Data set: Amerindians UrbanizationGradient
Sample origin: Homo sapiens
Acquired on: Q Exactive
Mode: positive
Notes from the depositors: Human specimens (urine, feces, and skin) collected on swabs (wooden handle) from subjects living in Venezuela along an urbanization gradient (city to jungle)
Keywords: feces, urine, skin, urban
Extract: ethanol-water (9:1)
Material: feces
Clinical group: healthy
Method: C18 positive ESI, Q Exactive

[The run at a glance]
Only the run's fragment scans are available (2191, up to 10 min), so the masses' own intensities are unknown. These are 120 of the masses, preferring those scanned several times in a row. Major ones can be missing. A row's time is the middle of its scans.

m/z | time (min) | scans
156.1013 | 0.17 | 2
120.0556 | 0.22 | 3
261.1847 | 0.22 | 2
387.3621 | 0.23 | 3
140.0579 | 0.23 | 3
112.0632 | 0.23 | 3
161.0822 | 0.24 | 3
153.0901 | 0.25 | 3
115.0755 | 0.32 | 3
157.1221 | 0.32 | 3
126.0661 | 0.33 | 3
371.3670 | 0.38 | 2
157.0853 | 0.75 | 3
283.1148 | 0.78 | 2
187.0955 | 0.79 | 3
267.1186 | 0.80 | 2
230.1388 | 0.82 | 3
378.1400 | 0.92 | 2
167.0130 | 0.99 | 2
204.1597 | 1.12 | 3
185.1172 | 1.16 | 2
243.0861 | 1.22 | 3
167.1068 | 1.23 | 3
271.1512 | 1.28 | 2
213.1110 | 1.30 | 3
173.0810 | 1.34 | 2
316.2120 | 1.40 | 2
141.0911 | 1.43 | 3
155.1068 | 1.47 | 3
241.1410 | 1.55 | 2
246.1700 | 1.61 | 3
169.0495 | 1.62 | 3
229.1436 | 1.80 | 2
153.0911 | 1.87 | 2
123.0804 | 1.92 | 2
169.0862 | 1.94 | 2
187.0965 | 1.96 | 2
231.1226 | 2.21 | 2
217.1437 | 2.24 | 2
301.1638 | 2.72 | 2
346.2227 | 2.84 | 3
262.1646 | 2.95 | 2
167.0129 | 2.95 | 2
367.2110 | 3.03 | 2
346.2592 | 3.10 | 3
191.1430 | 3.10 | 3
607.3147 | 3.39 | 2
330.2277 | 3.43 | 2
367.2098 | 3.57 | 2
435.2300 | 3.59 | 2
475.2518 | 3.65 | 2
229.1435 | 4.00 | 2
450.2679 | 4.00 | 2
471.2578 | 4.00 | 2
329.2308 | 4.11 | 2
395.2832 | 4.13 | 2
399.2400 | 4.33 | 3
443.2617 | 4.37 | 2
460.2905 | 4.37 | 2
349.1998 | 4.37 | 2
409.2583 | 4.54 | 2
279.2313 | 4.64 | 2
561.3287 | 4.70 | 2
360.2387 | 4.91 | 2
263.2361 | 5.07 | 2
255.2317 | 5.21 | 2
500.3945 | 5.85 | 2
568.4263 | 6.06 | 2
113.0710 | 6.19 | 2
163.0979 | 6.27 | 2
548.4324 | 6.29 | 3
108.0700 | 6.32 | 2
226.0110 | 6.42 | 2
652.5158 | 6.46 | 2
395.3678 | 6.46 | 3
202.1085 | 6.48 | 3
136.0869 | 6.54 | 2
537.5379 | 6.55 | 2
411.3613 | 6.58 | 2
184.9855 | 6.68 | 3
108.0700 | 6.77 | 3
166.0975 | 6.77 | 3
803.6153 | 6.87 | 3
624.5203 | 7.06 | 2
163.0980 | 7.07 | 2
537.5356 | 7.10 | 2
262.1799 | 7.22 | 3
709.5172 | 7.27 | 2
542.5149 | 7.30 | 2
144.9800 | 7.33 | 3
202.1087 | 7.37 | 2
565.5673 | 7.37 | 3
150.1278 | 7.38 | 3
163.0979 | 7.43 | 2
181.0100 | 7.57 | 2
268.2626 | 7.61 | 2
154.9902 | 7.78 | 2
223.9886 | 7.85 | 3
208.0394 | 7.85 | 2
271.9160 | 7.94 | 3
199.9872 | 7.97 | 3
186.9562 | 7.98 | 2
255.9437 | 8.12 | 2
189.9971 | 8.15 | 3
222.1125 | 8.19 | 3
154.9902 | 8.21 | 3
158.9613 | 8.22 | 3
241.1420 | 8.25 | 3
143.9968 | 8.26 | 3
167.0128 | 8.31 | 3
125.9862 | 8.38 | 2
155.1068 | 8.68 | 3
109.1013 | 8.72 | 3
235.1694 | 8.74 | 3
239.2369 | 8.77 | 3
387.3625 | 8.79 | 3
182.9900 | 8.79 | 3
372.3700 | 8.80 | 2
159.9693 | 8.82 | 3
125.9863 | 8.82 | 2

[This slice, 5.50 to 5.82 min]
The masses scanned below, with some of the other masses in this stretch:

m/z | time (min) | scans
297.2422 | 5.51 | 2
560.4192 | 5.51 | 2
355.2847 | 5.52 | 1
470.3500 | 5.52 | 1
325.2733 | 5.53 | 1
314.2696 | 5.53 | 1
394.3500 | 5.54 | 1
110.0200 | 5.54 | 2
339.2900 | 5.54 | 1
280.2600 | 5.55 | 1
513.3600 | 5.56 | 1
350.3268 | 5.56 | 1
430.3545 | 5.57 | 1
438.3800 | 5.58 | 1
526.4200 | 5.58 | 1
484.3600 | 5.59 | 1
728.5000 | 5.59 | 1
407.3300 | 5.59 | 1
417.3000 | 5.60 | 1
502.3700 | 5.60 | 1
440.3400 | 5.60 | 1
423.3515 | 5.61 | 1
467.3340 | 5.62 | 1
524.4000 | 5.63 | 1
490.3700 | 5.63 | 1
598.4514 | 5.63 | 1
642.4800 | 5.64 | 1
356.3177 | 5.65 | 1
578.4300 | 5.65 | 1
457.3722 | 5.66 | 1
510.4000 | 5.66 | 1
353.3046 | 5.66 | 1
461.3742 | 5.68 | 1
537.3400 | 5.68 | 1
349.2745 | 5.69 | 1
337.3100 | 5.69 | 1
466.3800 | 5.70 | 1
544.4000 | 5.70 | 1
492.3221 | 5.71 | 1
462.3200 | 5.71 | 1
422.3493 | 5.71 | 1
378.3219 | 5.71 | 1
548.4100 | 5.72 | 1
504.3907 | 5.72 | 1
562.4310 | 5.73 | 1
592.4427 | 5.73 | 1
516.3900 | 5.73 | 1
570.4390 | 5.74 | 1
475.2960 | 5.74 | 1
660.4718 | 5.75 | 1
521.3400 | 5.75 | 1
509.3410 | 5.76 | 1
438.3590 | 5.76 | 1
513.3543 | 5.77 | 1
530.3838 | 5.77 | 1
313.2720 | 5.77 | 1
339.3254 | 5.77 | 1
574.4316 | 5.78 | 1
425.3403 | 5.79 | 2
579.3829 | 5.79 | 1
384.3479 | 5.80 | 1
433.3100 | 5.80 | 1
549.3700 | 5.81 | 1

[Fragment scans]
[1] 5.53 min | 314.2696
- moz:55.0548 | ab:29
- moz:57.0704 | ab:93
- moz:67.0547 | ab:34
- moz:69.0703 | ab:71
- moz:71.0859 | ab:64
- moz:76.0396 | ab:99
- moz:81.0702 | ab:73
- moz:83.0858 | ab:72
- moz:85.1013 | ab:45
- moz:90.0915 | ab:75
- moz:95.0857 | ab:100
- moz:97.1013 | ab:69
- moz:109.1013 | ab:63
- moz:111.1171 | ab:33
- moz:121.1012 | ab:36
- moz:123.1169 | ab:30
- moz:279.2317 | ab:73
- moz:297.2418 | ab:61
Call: Mass differences fit H2O + NH3 to 279.2317. Likely N-palmitoylglycine, CCCCCCCCCCCCCCCC(=O)NCC(=O)O or a close isomer (C18H35NO3, [M+H]+). Estimated probability 0.81.
Structure candidates for C18H35NO3 [M+H]+, most likely first: N-palmitoylglycine, CCCCCCCCCCCCCCCC(=O)NCC(=O)O (46%); none of these (54%)

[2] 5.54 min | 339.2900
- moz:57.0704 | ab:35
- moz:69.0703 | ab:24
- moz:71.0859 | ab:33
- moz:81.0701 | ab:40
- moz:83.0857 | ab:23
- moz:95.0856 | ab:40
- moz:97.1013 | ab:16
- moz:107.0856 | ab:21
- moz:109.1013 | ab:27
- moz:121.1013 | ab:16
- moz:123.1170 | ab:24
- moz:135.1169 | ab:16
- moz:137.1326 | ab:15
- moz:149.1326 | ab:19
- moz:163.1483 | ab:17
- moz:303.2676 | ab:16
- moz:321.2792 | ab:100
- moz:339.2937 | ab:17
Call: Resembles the [M+H-H2O]+ spectrum of 8-hydroxy-8-(3-octyloxiran-2-yl)octanoic acid (CCCCCCCCC1OC1C(O)CCCCCCC(=O)O, m/z 297.2424); the precursor differs by +C3H6. Ion formula C21H39O3+. The link is tentative.

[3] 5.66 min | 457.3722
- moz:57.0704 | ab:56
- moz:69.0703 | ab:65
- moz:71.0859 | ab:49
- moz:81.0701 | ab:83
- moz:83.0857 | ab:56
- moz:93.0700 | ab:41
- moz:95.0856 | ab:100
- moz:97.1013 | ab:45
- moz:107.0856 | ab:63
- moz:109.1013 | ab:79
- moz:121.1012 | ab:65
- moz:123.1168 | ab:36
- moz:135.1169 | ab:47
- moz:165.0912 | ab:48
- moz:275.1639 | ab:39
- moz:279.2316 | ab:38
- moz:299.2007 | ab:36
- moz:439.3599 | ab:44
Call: Fragments with one fitting formula: 109.1013 C8H13+, 107.0856 C8H11+, 95.0856 C7H11+, 81.0701 C6H9+, 69.0703 C5H9+. Candidate ion formulas, none certain: C24H49N4O4+, score 0.36.

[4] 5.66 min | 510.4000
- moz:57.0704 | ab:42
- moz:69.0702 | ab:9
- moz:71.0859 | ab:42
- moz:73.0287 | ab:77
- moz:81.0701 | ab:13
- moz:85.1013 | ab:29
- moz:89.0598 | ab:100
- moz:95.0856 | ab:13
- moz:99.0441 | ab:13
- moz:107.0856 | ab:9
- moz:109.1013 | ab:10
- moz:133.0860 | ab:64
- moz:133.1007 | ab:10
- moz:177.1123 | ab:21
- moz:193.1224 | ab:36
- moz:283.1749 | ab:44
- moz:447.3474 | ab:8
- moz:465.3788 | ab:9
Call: Ion C26H56NO8+, likely [M+NH4]+ of C26H52O8; structure open. Estimated probability 0.90.
Structure candidates for C26H52O8 [M+NH4]+, most likely first: CCCCCCCCCCCCCC(=O)OCCOCCOCCOCCOCCOCCO (35%); CCCCCCCCCCCCCOCCOCCOCCOCCOCCOCCC(=O)O (6%); none of these (59%)

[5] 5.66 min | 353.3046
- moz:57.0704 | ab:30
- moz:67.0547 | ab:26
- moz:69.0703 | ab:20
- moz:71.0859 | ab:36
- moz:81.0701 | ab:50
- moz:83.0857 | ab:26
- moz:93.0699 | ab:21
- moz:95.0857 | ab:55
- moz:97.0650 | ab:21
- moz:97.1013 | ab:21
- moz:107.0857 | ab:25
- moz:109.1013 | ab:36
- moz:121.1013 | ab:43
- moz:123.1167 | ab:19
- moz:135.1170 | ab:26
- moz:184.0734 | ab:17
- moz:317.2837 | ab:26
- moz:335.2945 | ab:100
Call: The ion is C22H41O3+. Estimated probability 0.99.

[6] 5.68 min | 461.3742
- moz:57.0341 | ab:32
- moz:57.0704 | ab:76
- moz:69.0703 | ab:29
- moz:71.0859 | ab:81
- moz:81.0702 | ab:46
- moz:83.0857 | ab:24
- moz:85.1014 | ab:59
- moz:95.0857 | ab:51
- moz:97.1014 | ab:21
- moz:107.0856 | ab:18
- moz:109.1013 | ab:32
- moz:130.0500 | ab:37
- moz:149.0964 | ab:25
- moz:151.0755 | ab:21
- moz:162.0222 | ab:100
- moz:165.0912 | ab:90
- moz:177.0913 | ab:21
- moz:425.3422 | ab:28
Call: Fragments with one fitting formula: 95.0857 C7H11+, 85.1014 C6H13+, 81.0702 C6H9+, 71.0859 C5H11+, 57.0704 C4H9+.

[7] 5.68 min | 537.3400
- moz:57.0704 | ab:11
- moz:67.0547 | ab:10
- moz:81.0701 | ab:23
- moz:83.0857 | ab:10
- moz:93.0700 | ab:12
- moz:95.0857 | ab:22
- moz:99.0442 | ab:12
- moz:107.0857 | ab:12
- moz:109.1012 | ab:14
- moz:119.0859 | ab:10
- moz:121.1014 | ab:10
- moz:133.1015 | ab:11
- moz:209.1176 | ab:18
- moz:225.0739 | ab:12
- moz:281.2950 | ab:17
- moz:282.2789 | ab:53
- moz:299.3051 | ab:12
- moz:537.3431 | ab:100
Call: Comes out with scan 4, and the two masses fit one molecule, C26H52O8, as [M+NH4]+ there and [M+2Na-H]+ here. Going by this scan only: Fragments with one fitting formula: 109.1012 C8H13+, 107.0857 C8H11+, 95.0857 C7H11+, 93.0700 C7H9+, 81.0701 C6H9+.

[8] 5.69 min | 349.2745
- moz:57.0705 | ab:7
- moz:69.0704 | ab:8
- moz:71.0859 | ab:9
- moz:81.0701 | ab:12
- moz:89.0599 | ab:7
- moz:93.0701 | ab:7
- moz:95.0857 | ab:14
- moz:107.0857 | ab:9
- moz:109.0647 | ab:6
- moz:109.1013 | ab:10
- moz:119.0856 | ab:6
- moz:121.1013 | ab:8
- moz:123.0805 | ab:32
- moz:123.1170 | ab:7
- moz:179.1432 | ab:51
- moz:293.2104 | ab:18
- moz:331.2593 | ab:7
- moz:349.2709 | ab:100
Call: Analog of FA 18:4 ethyl ester; mass difference +44.0262, +C2H4O. Ion C22H37O3+, neutral C22H36O3. The formula is firmer than the structure.

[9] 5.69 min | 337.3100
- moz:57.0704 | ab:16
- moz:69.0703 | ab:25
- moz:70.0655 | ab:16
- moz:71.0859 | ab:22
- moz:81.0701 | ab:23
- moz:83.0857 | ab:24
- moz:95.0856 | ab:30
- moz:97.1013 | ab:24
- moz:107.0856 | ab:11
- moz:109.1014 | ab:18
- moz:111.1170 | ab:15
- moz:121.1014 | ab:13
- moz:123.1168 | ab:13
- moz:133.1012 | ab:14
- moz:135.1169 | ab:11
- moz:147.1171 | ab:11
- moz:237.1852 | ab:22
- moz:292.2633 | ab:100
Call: Fragments with one fitting formula: 97.1013 C7H13+, 95.0856 C7H11+, 83.0857 C6H11+, 81.0701 C6H9+, 69.0703 C5H9+.

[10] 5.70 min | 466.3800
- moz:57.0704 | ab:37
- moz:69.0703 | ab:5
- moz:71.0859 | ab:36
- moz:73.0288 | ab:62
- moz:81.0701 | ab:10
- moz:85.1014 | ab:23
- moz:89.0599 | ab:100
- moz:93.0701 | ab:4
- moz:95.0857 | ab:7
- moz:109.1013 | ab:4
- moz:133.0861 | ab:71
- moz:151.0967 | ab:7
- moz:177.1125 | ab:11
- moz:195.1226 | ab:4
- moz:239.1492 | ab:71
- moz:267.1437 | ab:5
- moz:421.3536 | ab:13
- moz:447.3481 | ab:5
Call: Fragments with one fitting formula: 89.0599 C4H9O2+, 85.1014 C6H13+, 73.0288 C3H5O2+, 71.0859 C5H11+, 57.0704 C4H9+.

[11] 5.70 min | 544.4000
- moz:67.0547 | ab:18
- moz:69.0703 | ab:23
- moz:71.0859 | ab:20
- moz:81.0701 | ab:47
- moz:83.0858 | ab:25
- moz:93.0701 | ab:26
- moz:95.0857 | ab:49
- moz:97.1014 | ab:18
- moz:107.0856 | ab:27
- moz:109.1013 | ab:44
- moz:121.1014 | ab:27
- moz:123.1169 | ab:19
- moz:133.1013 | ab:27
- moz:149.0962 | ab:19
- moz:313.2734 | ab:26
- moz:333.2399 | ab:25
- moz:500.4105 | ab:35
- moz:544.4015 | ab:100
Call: Mass differences fit CO2 to 500.4105. Best ion formula, uncertain: C31H55NNaO5+. This ion alone may not settle the call. Estimated probability 0.75.

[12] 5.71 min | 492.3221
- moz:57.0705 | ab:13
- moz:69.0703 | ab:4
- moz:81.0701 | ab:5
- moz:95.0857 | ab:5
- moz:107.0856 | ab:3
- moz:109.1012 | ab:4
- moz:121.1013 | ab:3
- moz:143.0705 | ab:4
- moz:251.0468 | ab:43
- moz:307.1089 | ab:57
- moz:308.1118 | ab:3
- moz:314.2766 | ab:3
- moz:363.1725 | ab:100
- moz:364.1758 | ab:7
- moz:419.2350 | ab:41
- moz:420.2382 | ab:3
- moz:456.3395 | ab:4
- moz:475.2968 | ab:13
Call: Mass differences fit NH3 to 475.2968. Tentatively bis(2,4-ditert-butylphenyl) hydrogen phosphate, CC(C)(C)c1ccc(OP(=O)(O)Oc2ccc(C(C)(C)C)cc2C(C)(C)C)c(C(C)(C)C)c1 (C28H43O4P, [M+NH4]+). Estimated probability 0.62.
Structure candidates for C28H43O4P [M+NH4]+, most likely first: bis(2,4-ditert-butylphenyl) hydrogen phosphate, CC(C)(C)c1ccc(OP(=O)(O)Oc2ccc(C(C)(C)C)cc2C(C)(C)C)c(C(C)(C)C)c1 (62%); bis(2,6-ditert-butylphenyl) hydrogen phosphate, CC(C)(C)c1cccc(C(C)(C)C)c1OP(=O)(O)Oc1c(C(C)(C)C)cccc1C(C)(C)C (4%); bis(3,5-ditert-butylphenyl) hydrogen phosphate, CC(C)(C)c1cc(OP(=O)(O)Oc2cc(C(C)(C)C)cc(C(C)(C)C)c2)cc(C(C)(C)C)c1 (3%); none of these (31%)

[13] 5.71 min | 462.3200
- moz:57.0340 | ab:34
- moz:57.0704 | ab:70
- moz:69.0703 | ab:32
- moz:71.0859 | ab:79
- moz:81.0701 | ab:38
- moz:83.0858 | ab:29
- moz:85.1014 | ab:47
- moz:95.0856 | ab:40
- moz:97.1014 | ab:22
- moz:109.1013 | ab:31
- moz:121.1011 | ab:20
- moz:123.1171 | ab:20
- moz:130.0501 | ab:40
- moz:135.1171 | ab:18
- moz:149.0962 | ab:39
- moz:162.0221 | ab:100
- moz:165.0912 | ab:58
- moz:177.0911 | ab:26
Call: Fragments with one fitting formula: 130.0501 C5H8NO3+, 95.0856 C7H11+, 85.1014 C6H13+, 71.0859 C5H11+, 57.0704 C4H9+.

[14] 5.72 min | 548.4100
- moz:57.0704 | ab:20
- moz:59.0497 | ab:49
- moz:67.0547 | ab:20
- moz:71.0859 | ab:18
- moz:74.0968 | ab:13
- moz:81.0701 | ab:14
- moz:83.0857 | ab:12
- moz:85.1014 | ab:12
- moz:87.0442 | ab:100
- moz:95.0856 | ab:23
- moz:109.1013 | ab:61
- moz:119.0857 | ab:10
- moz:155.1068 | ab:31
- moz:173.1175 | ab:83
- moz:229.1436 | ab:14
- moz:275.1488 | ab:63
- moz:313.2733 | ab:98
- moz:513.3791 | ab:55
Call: Fragments with one fitting formula: 109.1013 C8H13+, 95.0856 C7H11+, 87.0442 C4H7O2+, 67.0547 C5H7+, 59.0497 C3H7O+.

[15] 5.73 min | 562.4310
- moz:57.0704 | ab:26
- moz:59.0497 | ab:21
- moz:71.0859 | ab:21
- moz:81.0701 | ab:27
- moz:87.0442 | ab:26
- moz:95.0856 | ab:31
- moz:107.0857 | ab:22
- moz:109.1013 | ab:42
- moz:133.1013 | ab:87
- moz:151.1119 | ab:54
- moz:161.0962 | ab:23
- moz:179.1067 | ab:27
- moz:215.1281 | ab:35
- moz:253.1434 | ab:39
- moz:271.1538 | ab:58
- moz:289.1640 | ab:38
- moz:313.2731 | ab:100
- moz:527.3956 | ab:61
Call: Mass differences fit H2O + NH3 to 527.3956. Fragments: 527.3956 C30H55O7+, 313.2731 C19H37O3+, 271.1538 C14H23O5+. Best ion formula, uncertain: C30H60NO8+.

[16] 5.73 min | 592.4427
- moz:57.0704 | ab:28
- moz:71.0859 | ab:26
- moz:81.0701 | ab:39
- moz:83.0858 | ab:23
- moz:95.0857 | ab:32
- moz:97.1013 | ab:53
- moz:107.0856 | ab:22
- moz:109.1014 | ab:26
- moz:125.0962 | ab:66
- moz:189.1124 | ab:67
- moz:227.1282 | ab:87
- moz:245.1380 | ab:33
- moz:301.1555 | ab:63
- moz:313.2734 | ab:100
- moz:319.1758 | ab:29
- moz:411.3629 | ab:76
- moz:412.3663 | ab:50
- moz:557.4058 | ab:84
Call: Mass differences fit H2O + NH3 to 557.4058. Best ion formula, uncertain: C31H62NO9+. This ion alone may not settle the call. Estimated probability 0.89.

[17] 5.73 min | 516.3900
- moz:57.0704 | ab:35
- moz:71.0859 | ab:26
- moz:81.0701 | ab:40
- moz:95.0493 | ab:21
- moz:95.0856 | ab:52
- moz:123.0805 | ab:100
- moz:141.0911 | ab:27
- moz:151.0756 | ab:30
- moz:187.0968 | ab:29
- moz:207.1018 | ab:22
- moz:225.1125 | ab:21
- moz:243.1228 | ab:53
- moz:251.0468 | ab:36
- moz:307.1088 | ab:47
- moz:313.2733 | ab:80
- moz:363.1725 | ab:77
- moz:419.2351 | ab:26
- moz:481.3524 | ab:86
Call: Mass differences fit H2O + NH3 to 481.3524. Assigned product ions: 481.3524 C28H49O6+, 313.2733 C19H37O3+, 243.1228 C12H19O5+, 95.0856 C7H11+, 81.0701 C6H9+, 57.0704 C4H9+. Best ion formula, uncertain: C28H54NO7+.

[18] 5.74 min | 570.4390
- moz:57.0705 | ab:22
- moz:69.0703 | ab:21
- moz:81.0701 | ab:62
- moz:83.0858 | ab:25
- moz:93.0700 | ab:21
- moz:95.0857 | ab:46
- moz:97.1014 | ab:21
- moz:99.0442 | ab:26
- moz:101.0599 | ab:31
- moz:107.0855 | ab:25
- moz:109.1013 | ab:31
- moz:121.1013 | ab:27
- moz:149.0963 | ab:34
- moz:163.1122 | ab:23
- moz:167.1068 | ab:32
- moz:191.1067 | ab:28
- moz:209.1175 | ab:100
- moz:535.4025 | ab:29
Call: Mass differences fit H2O + NH3 to 535.4025. Fragments with one fitting formula: 109.1013 C8H13+, 107.0855 C8H11+, 95.0857 C7H11+, 83.0858 C6H11+, 81.0701 C6H9+. Candidate ion formulas, none certain: C32H60NO7+, score 0.25.

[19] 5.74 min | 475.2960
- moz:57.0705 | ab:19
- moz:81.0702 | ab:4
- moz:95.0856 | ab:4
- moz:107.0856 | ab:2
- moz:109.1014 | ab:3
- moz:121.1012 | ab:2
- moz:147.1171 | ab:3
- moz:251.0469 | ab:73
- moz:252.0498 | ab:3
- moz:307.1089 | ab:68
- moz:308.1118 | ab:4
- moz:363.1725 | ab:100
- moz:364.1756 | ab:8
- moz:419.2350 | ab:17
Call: Appears at about the same time as scan 12, and the two masses fit one molecule, C28H43O4P, as [M+NH4]+ there and [M+H]+ here. So this ion is probably C28H44O4P+.

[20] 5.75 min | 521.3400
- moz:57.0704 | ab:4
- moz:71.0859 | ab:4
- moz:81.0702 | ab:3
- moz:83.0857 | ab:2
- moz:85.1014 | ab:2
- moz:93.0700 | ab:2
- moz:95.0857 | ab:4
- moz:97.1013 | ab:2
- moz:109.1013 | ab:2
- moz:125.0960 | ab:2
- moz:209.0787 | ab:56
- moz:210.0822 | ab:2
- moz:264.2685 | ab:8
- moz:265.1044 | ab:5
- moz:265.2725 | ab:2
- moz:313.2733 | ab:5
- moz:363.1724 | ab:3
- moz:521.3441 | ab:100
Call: Fragments with one fitting formula: 95.0857 C7H11+, 81.0702 C6H9+, 71.0859 C5H11+, 57.0704 C4H9+.

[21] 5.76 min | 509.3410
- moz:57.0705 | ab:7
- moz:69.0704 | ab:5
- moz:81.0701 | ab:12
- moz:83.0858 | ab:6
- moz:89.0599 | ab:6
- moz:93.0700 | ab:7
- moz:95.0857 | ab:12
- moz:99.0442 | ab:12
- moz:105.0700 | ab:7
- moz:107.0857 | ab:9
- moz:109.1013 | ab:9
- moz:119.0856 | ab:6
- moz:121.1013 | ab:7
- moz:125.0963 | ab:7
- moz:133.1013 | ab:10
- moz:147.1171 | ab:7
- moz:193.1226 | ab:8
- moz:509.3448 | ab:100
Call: Fragments with one fitting formula: 109.1013 C8H13+, 107.0857 C8H11+, 95.0857 C7H11+, 93.0700 C7H9+, 81.0701 C6H9+.

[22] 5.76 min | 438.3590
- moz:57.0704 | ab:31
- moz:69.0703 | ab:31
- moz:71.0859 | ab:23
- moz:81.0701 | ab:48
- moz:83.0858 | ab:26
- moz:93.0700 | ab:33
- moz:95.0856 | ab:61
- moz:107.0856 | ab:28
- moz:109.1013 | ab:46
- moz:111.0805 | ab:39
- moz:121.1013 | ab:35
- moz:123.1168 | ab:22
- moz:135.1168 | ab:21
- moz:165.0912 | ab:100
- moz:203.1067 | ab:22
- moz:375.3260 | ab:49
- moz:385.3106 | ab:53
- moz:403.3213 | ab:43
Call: Mass differences fit H2O + NH3 to 403.3213. Ion C26H48NO4+, likely [M+NH4]+ of C26H44O4; structure open. A better scan would help confirm this. Estimated probability 0.91.

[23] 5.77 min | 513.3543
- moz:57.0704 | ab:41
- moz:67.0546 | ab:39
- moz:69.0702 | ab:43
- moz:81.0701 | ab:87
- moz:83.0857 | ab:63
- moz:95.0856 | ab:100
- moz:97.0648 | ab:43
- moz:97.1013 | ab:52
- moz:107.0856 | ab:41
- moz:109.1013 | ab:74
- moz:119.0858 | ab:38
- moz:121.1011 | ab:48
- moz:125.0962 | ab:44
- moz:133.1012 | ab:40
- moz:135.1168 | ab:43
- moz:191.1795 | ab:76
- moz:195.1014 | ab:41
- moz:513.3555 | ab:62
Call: Ion C30H50NaO5+, likely [M+Na]+ of C30H50O5; structure open. This ion alone may not settle the call. Estimated probability 0.73.

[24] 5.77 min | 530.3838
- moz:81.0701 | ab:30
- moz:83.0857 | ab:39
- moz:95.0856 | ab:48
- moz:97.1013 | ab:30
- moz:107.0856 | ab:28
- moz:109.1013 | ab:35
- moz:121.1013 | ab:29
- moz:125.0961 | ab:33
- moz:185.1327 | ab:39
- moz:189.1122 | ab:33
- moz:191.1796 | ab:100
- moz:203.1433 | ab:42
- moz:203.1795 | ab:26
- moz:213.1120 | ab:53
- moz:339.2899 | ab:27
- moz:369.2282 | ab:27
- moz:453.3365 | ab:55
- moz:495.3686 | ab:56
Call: The ion is C32H52NO5+. A better scan would help confirm this. Estimated probability 0.96.

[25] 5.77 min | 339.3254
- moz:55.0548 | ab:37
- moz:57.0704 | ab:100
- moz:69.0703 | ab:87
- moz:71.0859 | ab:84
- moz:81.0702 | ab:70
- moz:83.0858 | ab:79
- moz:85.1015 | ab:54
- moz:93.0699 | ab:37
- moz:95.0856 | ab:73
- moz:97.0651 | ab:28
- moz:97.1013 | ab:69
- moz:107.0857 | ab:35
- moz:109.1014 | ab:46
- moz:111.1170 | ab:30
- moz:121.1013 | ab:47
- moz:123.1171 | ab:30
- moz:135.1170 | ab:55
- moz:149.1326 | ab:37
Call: Ion C22H43O2+, likely [M+H-H2O]+ of C22H44O3; structure open. Estimated probability 0.83.

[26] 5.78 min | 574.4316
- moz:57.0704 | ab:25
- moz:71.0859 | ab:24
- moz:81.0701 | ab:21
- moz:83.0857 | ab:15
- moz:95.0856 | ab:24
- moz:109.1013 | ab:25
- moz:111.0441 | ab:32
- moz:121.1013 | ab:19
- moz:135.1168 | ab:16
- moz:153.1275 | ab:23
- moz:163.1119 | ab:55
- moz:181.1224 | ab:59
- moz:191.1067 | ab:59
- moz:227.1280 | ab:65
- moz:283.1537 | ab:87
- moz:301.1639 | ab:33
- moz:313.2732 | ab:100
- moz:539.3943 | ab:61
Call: Mass differences fit H2O + NH3 to 539.3943. Assigned ions: 313.2732 C19H37O3+, 283.1537 C15H23O5+, 227.1280 C12H19O4+. Best ion formula, uncertain: C31H60NO8+.

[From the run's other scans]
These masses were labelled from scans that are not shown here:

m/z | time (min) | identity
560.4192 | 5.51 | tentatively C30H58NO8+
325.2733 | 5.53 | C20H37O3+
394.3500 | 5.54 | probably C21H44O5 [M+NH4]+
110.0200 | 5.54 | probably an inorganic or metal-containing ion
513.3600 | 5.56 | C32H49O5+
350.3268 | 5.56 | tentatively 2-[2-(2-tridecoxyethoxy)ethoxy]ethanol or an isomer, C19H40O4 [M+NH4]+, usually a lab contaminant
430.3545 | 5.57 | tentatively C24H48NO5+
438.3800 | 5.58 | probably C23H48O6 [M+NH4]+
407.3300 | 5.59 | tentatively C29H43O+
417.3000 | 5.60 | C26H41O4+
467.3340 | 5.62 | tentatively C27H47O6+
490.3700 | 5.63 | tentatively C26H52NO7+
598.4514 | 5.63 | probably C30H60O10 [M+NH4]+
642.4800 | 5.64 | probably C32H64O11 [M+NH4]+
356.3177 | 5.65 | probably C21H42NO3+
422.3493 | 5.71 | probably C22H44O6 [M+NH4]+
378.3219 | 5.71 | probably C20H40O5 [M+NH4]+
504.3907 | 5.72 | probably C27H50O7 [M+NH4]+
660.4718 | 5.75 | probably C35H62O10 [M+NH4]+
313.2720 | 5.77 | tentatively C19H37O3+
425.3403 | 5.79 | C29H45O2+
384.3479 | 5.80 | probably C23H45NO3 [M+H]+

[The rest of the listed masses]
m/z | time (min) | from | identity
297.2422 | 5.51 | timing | probably [M+H-NH3]+ of the molecule that gives 314.2696 (likely N-palmitoylglycine or an isomer)
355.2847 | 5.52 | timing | probably [M+Na]+ of the molecule that gives 350.3268 (tentatively 2-[2-(2-tridecoxyethoxy)ethoxy]ethanol or an isomer), usually a lab contaminant
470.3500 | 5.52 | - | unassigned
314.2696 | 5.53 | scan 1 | likely N-palmitoylglycine or an isomer, C18H35NO3 [M+H]+
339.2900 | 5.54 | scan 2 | C21H39O3+
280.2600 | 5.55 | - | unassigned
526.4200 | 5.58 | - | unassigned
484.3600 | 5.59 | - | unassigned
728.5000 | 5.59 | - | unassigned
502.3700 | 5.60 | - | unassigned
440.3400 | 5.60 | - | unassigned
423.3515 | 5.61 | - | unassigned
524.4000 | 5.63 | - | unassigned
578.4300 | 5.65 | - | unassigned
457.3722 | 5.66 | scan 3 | unassigned
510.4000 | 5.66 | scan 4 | probably C26H52O8 [M+NH4]+
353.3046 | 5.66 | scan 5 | C22H41O3+
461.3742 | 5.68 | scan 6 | unassigned
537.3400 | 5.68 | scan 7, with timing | probably [M+2Na-H]+ of the molecule that gives 510.4000 (C26H52O8)
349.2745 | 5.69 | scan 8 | C22H37O3+
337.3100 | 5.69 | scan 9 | unassigned
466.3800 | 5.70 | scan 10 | unassigned
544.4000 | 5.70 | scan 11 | tentatively C31H55NNaO5+
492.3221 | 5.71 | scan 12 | tentatively bis(2,4-ditert-butylphenyl) hydrogen phosphate, C28H43O4P [M+NH4]+, usually a lab contaminant
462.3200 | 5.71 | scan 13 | unassigned
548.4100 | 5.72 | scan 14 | unassigned
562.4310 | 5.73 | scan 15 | tentatively C30H60NO8+
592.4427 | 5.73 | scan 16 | tentatively C31H62NO9+
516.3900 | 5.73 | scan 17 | tentatively C28H54NO7+
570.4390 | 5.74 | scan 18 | unassigned
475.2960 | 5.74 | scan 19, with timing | probably [M+H]+ of the molecule that gives 492.3221 (C28H43O4P), usually a lab contaminant
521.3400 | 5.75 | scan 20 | unassigned
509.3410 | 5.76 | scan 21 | unassigned
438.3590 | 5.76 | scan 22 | probably C26H44O4 [M+NH4]+
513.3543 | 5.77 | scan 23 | probably C30H50O5 [M+Na]+
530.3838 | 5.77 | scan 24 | probably C32H52NO5+
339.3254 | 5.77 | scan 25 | probably C22H44O3 [M+H-H2O]+
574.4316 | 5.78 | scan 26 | tentatively C31H60NO8+
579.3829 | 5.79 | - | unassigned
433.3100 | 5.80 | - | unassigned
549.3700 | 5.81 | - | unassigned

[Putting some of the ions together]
- At 5.53 min, 2 masses probably come from one molecule, likely N-palmitoylglycine or an isomer (C18H35NO3): 314.2696 [M+H]+ and 297.2422 [M+H-NH3]+.
- At 5.56 min, 2 masses probably come from one molecule, tentatively 2-[2-(2-tridecoxyethoxy)ethoxy]ethanol or an isomer (C19H40O4), usually a lab contaminant: 350.3268 [M+NH4]+ and 355.2847 [M+Na]+.
- At 5.66 min, 2 masses probably come from one molecule, C26H52O8: 510.4000 [M+NH4]+ and 537.3400 [M+2Na-H]+.
- At 5.71 min, 2 masses probably come from one molecule, tentatively bis(2,4-ditert-butylphenyl) hydrogen phosphate (C28H43O4P), usually a lab contaminant: 492.3221 [M+NH4]+ and 475.2960 [M+H]+.